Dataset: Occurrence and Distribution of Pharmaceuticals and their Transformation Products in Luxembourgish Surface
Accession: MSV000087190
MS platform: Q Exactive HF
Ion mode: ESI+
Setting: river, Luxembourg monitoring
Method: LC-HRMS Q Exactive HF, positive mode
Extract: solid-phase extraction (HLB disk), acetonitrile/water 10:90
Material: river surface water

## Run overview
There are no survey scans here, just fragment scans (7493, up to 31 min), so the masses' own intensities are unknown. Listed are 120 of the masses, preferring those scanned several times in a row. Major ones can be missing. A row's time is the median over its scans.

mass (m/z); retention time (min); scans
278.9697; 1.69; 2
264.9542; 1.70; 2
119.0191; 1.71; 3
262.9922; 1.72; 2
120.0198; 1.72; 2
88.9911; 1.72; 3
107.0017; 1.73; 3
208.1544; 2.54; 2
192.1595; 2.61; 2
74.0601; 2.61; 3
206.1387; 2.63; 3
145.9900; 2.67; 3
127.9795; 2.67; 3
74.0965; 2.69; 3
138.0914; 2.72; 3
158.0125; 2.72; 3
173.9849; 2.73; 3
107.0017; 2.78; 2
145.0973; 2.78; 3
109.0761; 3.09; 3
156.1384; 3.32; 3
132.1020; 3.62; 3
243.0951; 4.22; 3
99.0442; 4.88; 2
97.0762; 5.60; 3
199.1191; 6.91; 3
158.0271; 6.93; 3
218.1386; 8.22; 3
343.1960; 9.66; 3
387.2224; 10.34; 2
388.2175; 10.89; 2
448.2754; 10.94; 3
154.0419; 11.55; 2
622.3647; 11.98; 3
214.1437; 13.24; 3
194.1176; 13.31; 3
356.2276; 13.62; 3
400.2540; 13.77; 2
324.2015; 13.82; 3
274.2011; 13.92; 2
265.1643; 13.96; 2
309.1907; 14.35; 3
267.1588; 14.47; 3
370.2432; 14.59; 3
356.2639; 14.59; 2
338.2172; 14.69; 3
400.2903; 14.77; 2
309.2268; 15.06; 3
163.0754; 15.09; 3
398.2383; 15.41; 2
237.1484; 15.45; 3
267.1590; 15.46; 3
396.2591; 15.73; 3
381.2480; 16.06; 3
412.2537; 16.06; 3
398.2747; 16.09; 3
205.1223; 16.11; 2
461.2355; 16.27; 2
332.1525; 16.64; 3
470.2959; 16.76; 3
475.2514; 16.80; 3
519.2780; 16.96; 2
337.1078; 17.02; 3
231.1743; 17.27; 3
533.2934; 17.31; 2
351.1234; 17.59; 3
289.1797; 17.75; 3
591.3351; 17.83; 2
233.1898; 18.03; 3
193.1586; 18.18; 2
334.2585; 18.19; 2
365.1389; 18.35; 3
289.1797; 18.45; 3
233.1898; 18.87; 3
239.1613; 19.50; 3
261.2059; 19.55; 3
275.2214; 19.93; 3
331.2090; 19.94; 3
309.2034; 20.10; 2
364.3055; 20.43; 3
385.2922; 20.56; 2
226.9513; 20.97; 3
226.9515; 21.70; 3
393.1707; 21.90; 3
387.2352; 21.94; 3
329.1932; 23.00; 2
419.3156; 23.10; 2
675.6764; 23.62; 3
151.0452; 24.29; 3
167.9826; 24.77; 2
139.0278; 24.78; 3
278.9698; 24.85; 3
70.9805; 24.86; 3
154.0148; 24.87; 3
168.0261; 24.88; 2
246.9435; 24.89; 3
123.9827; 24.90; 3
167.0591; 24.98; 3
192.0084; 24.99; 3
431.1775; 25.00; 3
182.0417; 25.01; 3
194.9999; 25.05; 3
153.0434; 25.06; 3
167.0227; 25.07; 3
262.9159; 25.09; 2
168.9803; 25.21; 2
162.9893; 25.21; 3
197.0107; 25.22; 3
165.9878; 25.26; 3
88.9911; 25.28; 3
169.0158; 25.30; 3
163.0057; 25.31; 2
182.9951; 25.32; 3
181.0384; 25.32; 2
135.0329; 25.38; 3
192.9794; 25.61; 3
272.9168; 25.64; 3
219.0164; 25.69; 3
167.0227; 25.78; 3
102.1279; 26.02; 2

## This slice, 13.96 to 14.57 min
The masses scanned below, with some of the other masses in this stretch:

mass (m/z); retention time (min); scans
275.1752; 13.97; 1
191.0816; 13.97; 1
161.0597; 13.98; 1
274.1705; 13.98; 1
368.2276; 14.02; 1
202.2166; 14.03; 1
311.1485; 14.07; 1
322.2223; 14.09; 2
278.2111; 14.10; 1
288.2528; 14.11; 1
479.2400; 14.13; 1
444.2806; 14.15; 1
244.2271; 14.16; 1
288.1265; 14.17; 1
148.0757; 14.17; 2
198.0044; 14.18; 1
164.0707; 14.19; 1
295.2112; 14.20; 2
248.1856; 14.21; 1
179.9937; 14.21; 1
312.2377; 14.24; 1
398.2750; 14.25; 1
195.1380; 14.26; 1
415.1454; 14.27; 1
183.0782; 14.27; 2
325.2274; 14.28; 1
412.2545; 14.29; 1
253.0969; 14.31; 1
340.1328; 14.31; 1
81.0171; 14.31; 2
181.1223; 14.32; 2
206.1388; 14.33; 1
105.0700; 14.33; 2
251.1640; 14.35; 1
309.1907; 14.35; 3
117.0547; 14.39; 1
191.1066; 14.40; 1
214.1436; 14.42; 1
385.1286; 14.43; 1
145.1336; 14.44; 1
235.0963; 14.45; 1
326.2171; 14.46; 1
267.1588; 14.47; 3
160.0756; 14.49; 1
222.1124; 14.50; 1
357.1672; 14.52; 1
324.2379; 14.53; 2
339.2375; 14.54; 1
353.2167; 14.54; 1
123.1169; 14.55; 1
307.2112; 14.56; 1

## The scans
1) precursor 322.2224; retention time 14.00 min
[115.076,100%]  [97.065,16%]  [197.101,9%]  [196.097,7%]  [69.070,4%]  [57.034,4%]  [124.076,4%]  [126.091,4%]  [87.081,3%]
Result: Likely formula C15H28O6 ([M+NH4]+, ion C15H32NO6+).
Annotated peaks:
  m/z 115.076 C6H11O2+
  m/z 97.065 C6H9O+
  m/z 69.070 C5H9+
  m/z 57.034 C3H5O+

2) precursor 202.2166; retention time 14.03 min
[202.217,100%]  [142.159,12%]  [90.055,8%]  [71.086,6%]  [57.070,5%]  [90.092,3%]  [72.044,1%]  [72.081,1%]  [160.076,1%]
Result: Likely formula C12H27NO ([M+H]+, ion C12H28NO+).
Annotated peaks:
  m/z 202.217 C12H28NO+ precursor
  m/z 142.159 C9H20N+ (loss of C3H8O)
  m/z 90.092 C4H12NO+
  m/z 72.081 C4H10N+
  m/z 71.086 C5H11+
  m/z 57.070 C4H9+

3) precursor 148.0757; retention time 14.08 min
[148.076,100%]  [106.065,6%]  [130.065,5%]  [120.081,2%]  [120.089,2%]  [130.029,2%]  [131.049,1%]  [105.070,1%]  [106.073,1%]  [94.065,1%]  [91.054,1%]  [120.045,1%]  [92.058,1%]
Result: Ion formula C9H10NO+; adduct and structure open.
Annotated peaks:
  m/z 148.076 C9H10NO+ precursor
  m/z 131.049 C9H7O+ (loss of NH3)
  m/z 130.065 C9H8N+ (loss of H2O)
  m/z 120.081 C8H10N+ (loss of CO)
  m/z 120.045 C7H6NO+ (loss of C2H4)
  m/z 106.065 C7H8N+ (loss of C2H2O)
  m/z 105.070 C8H9+ (loss of HNCO)
  m/z 94.065 C6H8N+ (loss of C3H2O)
  m/z 91.054 C7H7+ (loss of C2H3NO)

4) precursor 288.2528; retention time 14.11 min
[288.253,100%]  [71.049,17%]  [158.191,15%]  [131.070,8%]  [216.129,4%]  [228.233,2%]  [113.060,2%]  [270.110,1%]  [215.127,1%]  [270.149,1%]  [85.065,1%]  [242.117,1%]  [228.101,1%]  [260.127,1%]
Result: Ion formula C16H34NO3+; adduct and structure open.
Annotated peaks:
  m/z 288.253 C16H34NO3+ precursor
  m/z 228.233 C14H30NO+ (loss of C2H4O2)
  m/z 158.191 C10H24N+
  m/z 131.070 C6H11O3+
  m/z 113.060 C6H9O2+
  m/z 71.049 C4H7O+

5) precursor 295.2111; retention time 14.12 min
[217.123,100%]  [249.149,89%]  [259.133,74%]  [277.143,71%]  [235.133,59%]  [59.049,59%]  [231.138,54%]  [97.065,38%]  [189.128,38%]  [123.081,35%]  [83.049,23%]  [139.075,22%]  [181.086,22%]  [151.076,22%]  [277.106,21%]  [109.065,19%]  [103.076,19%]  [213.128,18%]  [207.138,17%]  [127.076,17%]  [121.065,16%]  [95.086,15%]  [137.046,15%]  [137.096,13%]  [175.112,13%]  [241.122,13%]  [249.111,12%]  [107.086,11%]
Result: Best ion formula, uncertain: C14H31O6+.

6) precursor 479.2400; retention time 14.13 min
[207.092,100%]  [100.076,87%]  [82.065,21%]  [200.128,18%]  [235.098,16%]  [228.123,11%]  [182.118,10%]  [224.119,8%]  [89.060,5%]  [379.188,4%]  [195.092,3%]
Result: Likely formula C25H30N6O4 ([M+H]+, ion C25H31N6O4+).
Annotated peaks:
  m/z 228.123 C11H18NO4+
  m/z 224.119 C14H14N3+
  m/z 207.092 C14H11N2+
  m/z 200.128 C10H18NO3+
  m/z 182.118 C10H16NO2+
  m/z 100.076 C5H10NO+
  m/z 82.065 C5H8N+

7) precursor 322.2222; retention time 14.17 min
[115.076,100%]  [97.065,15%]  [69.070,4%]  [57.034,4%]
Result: Likely formula C15H28O6 ([M+NH4]+, ion C15H32NO6+).
Annotated peaks:
  m/z 115.076 C6H11O2+
  m/z 97.065 C6H9O+
  m/z 69.070 C5H9+

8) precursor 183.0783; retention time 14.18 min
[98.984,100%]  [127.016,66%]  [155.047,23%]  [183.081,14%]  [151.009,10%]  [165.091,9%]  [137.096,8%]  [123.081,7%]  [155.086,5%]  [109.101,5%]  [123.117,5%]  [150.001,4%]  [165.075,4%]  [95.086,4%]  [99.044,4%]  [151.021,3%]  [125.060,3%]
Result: Likely Triethyl phosphate, CCOP(=O)(OCC)OCC or a close isomer (C6H15O4P, [M+H]+).
Possible structures for C6H15O4P [M+H]+ (probability):
  50% Triethyl phosphate, CCOP(=O)(OCC)OCC
  50% something else
Annotated peaks:
  m/z 155.047 C4H12O4P+ (loss of C2H4)
  m/z 127.016 C2H8O4P+ (loss of C4H8)
  m/z 98.984 H4O4P+ (loss of C6H12)

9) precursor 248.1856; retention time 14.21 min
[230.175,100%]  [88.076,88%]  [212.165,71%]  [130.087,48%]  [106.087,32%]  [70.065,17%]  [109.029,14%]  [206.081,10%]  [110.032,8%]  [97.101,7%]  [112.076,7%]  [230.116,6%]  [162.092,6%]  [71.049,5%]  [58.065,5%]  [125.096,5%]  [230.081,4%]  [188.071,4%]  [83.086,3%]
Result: Likely formula C12H25NO4 ([M+H]+, ion C12H26NO4+).
Annotated peaks:
  m/z 230.175 C12H24NO3+ (loss of H2O)
  m/z 212.165 C12H22NO2+ (loss of 2 H2O)
  m/z 130.087 C6H12NO2+
  m/z 125.096 C8H13O+
  m/z 112.076 C6H10NO+
  m/z 109.029 C6H5O2+
  m/z 106.087 C4H12NO2+
  m/z 97.101 C7H13+
  m/z 88.076 C4H10NO+
  m/z 71.049 C4H7O+
  m/z 70.065 C4H8N+
  m/z 58.065 C3H8N+

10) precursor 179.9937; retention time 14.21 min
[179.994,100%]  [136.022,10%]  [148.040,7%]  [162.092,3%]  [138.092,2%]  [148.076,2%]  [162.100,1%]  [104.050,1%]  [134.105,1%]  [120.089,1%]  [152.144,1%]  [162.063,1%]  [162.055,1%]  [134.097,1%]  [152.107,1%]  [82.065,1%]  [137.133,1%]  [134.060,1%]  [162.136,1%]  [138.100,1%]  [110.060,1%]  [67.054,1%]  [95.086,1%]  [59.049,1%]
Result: Ion formula C8H6NS2+; adduct and structure open. This ion alone may not settle the call.

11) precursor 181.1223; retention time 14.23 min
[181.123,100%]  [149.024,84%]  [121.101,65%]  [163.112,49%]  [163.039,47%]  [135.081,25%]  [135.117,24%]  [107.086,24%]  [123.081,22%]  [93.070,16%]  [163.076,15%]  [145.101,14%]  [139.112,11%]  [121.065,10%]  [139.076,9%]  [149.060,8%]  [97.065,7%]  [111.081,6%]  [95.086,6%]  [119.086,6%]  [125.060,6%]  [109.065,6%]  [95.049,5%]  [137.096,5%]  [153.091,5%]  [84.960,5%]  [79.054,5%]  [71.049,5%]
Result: Ion formula C11H17O2+; adduct and structure open.
Annotated peaks:
  m/z 181.123 C11H17O2+ precursor
  m/z 163.112 C11H15O+ (loss of H2O)
  m/z 153.091 C9H13O2+ (loss of C2H4)
  m/z 145.101 C11H13+ (loss of 2 H2O)
  m/z 139.112 C9H15O+ (loss of C2H2O)
  m/z 139.076 C8H11O2+ (loss of C3H6)
  m/z 137.096 C9H13O+ (loss of C2H4O)
  m/z 135.117 C10H15+ (loss of CH2O2)
  m/z 135.081 C9H11O+ (loss of C2H6O)
  m/z 125.060 C7H9O2+ (loss of C4H8)
  m/z 123.081 C8H11O+ (loss of C3H6O)
  m/z 121.101 C9H13+ (loss of C2H4O2)
  m/z 121.065 C8H9O+ (loss of C3H8O)
  m/z 119.086 C9H11+ (loss of C2H6O2)
  m/z 111.081 C7H11O+ (loss of C4H6O)
  m/z 109.065 C7H9O+ (loss of C4H8O)
  m/z 107.086 C8H11+ (loss of C3H6O2)
  m/z 97.065 C6H9O+ (loss of C5H8O)
  m/z 95.086 C7H11+ (loss of C4H6O2)
  m/z 95.049 C6H7O+ (loss of C5H10O)
  m/z 93.070 C7H9+ (loss of C4H8O2)
  m/z 79.054 C6H7+
  m/z 71.049 C4H7O+

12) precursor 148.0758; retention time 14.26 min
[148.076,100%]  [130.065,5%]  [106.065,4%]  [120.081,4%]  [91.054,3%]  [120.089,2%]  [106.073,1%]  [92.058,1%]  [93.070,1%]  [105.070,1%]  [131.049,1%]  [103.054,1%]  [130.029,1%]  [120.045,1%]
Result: Ion formula C9H10NO+; adduct and structure open. A better scan would help confirm this.
Annotated peaks:
  m/z 148.076 C9H10NO+ precursor
  m/z 131.049 C9H7O+ (loss of NH3)
  m/z 130.065 C9H8N+ (loss of H2O)
  m/z 120.081 C8H10N+ (loss of CO)
  m/z 120.045 C7H6NO+ (loss of C2H4)
  m/z 106.065 C7H8N+ (loss of C2H2O)
  m/z 105.070 C8H9+ (loss of HNCO)
  m/z 103.054 C8H7+ (loss of CH3NO)
  m/z 93.070 C7H9+ (loss of C2HNO)
  m/z 91.054 C7H7+ (loss of C2H3NO)

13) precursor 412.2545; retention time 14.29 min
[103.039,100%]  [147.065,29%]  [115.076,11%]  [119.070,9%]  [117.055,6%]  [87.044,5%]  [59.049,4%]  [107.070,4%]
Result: Likely formula C18H34O9 ([M+NH4]+, ion C18H38NO9+). Class: Carboxylic acids and derivatives.
Possible structures for C18H34O9 [M+NH4]+ (probability):
  16% CCOC(=O)COCCOCCOCCOCCOCC(=O)OC(C)(C)C
  6% CC(C)(C)OOC(=O)COCCOCCOCCOCC(=O)OC(C)(C)C (in silico)
  78% something else
Annotated peaks:
  m/z 147.065 C6H11O4+
  m/z 119.070 C5H11O3+
  m/z 117.055 C5H9O3+
  m/z 115.076 C6H11O2+
  m/z 103.039 C4H7O3+
  m/z 87.044 C4H7O2+
  m/z 59.049 C3H7O+

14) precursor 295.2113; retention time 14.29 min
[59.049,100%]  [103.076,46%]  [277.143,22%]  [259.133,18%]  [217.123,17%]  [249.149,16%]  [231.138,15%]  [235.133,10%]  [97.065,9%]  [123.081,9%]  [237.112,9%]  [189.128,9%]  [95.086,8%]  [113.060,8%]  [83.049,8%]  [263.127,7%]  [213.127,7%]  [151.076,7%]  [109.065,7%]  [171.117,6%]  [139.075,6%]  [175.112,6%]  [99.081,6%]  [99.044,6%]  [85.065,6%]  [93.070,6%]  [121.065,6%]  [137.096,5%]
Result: Likely formula C14H30O6 ([M+H]+, ion C14H31O6+).
Annotated peaks:
  m/z 151.076 C9H11O2+
  m/z 139.075 C8H11O2+
  m/z 137.096 C9H13O+
  m/z 123.081 C8H11O+
  m/z 121.065 C8H9O+
  m/z 113.060 C6H9O2+
  m/z 109.065 C7H9O+
  m/z 103.076 C5H11O2+
  m/z 99.081 C6H11O+
  m/z 99.044 C5H7O2+
  m/z 97.065 C6H9O+
  m/z 95.086 C7H11+
  m/z 93.070 C7H9+
  m/z 85.065 C5H9O+
  m/z 83.049 C5H7O+
  m/z 59.049 C3H7O+

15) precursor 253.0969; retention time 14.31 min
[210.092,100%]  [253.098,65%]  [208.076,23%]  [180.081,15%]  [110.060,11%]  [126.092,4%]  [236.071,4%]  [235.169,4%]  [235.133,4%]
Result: Tentatively 2-Hydroxycarbamazepine, NC(=O)N1c2ccccc2C=Cc2cc(O)ccc21 or a related isomer (C15H12N2O2, [M+H]+).
Annotated peaks:
  m/z 253.098 C15H13N2O2+ precursor
  m/z 236.071 C15H10NO2+ (loss of NH3)
  m/z 210.092 C14H12NO+ (loss of HNCO)
  m/z 208.076 C14H10NO+ (loss of CH3NO)
  m/z 180.081 C13H10N+ (loss of C2H3NO2)
  m/z 110.060 C6H8NO+

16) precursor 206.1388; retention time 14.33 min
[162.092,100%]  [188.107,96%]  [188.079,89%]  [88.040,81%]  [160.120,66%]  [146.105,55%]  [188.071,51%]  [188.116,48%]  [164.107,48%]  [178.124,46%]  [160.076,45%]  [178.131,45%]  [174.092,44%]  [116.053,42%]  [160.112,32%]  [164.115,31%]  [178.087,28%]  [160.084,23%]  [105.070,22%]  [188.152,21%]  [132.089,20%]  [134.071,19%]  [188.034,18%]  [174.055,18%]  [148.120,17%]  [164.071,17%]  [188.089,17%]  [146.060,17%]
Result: Best ion formula, uncertain: C9H20NO4+.

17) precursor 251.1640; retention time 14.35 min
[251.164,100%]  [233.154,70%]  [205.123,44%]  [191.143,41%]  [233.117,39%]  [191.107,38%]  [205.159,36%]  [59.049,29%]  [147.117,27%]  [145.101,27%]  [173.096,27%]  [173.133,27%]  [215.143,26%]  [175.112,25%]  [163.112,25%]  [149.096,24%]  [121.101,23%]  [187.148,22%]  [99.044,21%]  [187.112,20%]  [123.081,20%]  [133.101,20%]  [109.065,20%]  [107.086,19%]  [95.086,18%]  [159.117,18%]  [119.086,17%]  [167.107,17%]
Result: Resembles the [M+H-H2O]+ spectrum of artemisinin (CC1CCC2C(C)C(=O)OC3OC4(C)CCC1C32OO4, m/z 265.1434); the precursor differs by +H2 -O. (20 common, 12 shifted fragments) Ion formula C15H23O3+. The formula is firmer than the structure.
Annotated peaks:
  m/z 251.164 C15H23O3+ precursor
  m/z 233.154 C15H21O2+ (loss of H2O)
  m/z 215.143 C15H19O+ (loss of 2 H2O)
  m/z 205.159 C14H21O+ (loss of CH2O2)
  m/z 205.123 C13H17O2+ (loss of C2H6O)
  m/z 191.143 C13H19O+ (loss of C2H4O2)
  m/z 191.107 C12H15O2+ (loss of C3H8O)
  m/z 187.148 C14H19+ (loss of CH2O2 + H2O)
  m/z 187.112 C13H15O+
  m/z 175.112 C12H15O+ (loss of C3H8O2)
  m/z 173.133 C13H17+ (loss of C2H6O3)
  m/z 173.096 C12H13O+
  m/z 163.112 C11H15O+ (loss of C4H8O2)
  m/z 159.117 C12H15+ (loss of C3H8O3)
  m/z 149.096 C10H13O+
  m/z 147.117 C11H15+
  m/z 145.101 C11H13+
  m/z 133.101 C10H13+
  m/z 123.081 C8H11O+
  m/z 121.101 C9H13+
  m/z 119.086 C9H11+
  m/z 109.065 C7H9O+
  m/z 107.086 C8H11+
  m/z 99.044 C5H7O2+
  m/z 95.086 C7H11+

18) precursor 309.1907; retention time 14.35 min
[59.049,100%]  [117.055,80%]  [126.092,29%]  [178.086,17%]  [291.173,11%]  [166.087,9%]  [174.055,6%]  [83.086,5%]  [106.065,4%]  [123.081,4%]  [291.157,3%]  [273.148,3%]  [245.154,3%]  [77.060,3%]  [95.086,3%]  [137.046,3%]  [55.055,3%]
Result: Likely formula C14H28O7 ([M+H]+, ion C14H29O7+). A better scan would help confirm this.
Possible structures for C14H28O7 [M+H]+ (probability):
  20% CC(CO)OCC(C)OCC(C)OCC(C)OCC(=O)O
  6% CC(O)COC(C)COC(C)COC(C)COC(=O)CO (in silico)
  74% something else
Annotated peaks:
  m/z 117.055 C5H9O3+
  m/z 83.086 C6H11+
  m/z 59.049 C3H7O+

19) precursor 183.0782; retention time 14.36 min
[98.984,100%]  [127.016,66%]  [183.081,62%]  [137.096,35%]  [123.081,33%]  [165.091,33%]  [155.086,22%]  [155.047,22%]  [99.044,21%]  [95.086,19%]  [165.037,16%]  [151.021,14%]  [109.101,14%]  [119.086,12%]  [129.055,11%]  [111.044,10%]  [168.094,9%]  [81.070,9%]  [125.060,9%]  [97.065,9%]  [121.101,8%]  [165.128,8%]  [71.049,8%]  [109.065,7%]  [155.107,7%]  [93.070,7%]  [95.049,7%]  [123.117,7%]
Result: Losses from the precursor: C2H4 to 155.047, C4H8 to 127.016. Low-mass fragments fit 129.055 C6H9O3+, 125.060 C7H9O2+, 119.086 C9H11+, 111.044 C6H7O2+, 109.065 C7H9O+, 99.044 C5H7O2+, 97.065 C6H9O+, 95.086 C7H11+, 95.049 C6H7O+, 93.070 C7H9+, 81.070 C6H9+, 71.049 C4H7O+.

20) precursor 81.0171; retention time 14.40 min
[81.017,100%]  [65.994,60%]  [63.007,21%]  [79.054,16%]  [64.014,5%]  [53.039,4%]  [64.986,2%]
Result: Losses from the precursor: H2O to 63.007.

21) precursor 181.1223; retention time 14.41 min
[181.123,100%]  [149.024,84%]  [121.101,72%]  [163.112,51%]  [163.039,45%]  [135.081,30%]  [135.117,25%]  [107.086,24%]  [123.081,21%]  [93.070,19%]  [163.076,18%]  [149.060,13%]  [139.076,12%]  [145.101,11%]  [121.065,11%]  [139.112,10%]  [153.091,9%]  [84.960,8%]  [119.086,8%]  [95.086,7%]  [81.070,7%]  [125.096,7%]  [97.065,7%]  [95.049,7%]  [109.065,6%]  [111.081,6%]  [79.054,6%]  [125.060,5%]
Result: Ion formula C11H17O2+; adduct and structure open.
Annotated peaks:
  m/z 181.123 C11H17O2+ precursor
  m/z 163.112 C11H15O+ (loss of H2O)
  m/z 153.091 C9H13O2+ (loss of C2H4)
  m/z 145.101 C11H13+ (loss of 2 H2O)
  m/z 139.112 C9H15O+ (loss of C2H2O)
  m/z 139.076 C8H11O2+ (loss of C3H6)
  m/z 135.117 C10H15+ (loss of CH2O2)
  m/z 135.081 C9H11O+ (loss of C2H6O)
  m/z 125.096 C8H13O+ (loss of C3H4O)
  m/z 125.060 C7H9O2+ (loss of C4H8)
  m/z 123.081 C8H11O+ (loss of C3H6O)
  m/z 121.101 C9H13+ (loss of C2H4O2)
  m/z 121.065 C8H9O+ (loss of C3H8O)
  m/z 119.086 C9H11+ (loss of C2H6O2)
  m/z 111.081 C7H11O+ (loss of C4H6O)
  m/z 109.065 C7H9O+ (loss of C4H8O)
  m/z 107.086 C8H11+ (loss of C3H6O2)
  m/z 97.065 C6H9O+ (loss of C5H8O)
  m/z 95.086 C7H11+ (loss of C4H6O2)
  m/z 95.049 C6H7O+ (loss of C5H10O)
  m/z 93.070 C7H9+ (loss of C4H8O2)
  m/z 81.070 C6H9+
  m/z 79.054 C6H7+

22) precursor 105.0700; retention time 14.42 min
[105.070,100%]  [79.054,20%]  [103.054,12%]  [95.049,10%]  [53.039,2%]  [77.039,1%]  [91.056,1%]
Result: Ion formula C8H9+; adduct and structure open.

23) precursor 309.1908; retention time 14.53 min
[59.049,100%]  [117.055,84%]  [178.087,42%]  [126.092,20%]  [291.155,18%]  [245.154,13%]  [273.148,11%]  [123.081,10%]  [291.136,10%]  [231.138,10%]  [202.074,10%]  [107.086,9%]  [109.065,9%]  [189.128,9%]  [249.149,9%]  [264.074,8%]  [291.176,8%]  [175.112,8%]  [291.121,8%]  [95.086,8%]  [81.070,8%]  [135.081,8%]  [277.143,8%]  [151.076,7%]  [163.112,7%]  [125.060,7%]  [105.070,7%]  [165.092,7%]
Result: Likely formula C14H28O7 ([M+H]+, ion C14H29O7+). A better scan would help confirm this.
Possible structures for C14H28O7 [M+H]+ (probability):
  18% CC(CO)OCC(C)OCC(C)OCC(C)OCC(=O)O
  5% CC(O)COC(C)COC(C)COC(C)COC(=O)CO (in silico)
  77% something else
Annotated peaks:
  m/z 189.128 C13H17O+
  m/z 175.112 C12H15O+
  m/z 165.092 C10H13O2+
  m/z 163.112 C11H15O+
  m/z 151.076 C9H11O2+
  m/z 135.081 C9H11O+
  m/z 125.060 C7H9O2+
  m/z 123.081 C8H11O+
  m/z 117.055 C5H9O3+
  m/z 109.065 C7H9O+
  m/z 107.086 C8H11+
  m/z 105.070 C8H9+
  m/z 95.086 C7H11+
  m/z 81.070 C6H9+
  m/z 59.049 C3H7O+

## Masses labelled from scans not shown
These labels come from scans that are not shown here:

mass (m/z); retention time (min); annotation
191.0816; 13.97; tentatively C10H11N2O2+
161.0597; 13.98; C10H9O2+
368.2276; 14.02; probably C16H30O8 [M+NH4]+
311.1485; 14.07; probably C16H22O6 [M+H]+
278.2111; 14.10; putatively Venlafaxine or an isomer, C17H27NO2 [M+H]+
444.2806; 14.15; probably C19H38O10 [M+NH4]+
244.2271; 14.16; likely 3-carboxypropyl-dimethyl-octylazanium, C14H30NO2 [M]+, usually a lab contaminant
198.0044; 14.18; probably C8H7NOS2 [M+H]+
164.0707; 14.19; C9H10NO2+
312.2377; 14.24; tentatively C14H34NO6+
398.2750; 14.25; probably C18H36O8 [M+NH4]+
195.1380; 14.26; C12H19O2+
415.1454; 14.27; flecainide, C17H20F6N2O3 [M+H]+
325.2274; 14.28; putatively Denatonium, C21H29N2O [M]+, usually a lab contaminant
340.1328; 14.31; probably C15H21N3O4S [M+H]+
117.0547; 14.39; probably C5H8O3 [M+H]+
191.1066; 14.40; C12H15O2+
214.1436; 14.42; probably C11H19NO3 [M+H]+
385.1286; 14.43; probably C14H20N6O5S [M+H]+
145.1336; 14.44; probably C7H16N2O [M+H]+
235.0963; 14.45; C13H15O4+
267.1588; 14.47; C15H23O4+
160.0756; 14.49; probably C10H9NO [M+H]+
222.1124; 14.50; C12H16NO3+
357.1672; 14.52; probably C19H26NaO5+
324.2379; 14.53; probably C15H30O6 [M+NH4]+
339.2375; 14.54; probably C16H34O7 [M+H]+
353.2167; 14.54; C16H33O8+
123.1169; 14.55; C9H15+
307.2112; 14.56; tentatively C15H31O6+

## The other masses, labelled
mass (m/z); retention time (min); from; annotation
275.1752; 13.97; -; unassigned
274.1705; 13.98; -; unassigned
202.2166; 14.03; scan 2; probably C12H27NO [M+H]+
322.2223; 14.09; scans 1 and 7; probably C15H28O6 [M+NH4]+
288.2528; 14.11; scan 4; C16H34NO3+
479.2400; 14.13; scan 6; probably C25H30N6O4 [M+H]+
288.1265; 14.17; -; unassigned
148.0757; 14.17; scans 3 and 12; C9H10NO+
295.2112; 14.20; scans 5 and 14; probably C14H30O6 [M+H]+
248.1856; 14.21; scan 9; probably C12H25NO4 [M+H]+
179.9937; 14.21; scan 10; probably C8H6NS2+
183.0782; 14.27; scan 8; likely Triethyl phosphate or an isomer, C6H15O4P [M+H]+, usually a lab contaminant
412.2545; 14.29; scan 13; probably C18H34O9 [M+NH4]+
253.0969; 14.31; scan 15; tentatively 2-Hydroxycarbamazepine or an isomer, C15H12N2O2 [M+H]+
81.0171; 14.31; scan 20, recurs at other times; unassigned (perhaps background, or a peak's tail)
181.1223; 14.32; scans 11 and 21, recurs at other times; C11H17O2+ (perhaps background, or a peak's tail)
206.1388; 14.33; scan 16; tentatively C9H20NO4+
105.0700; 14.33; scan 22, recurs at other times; probably C8H9+ (perhaps background, or a peak's tail)
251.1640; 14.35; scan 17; C15H23O3+
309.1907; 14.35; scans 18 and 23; probably C14H28O7 [M+H]+
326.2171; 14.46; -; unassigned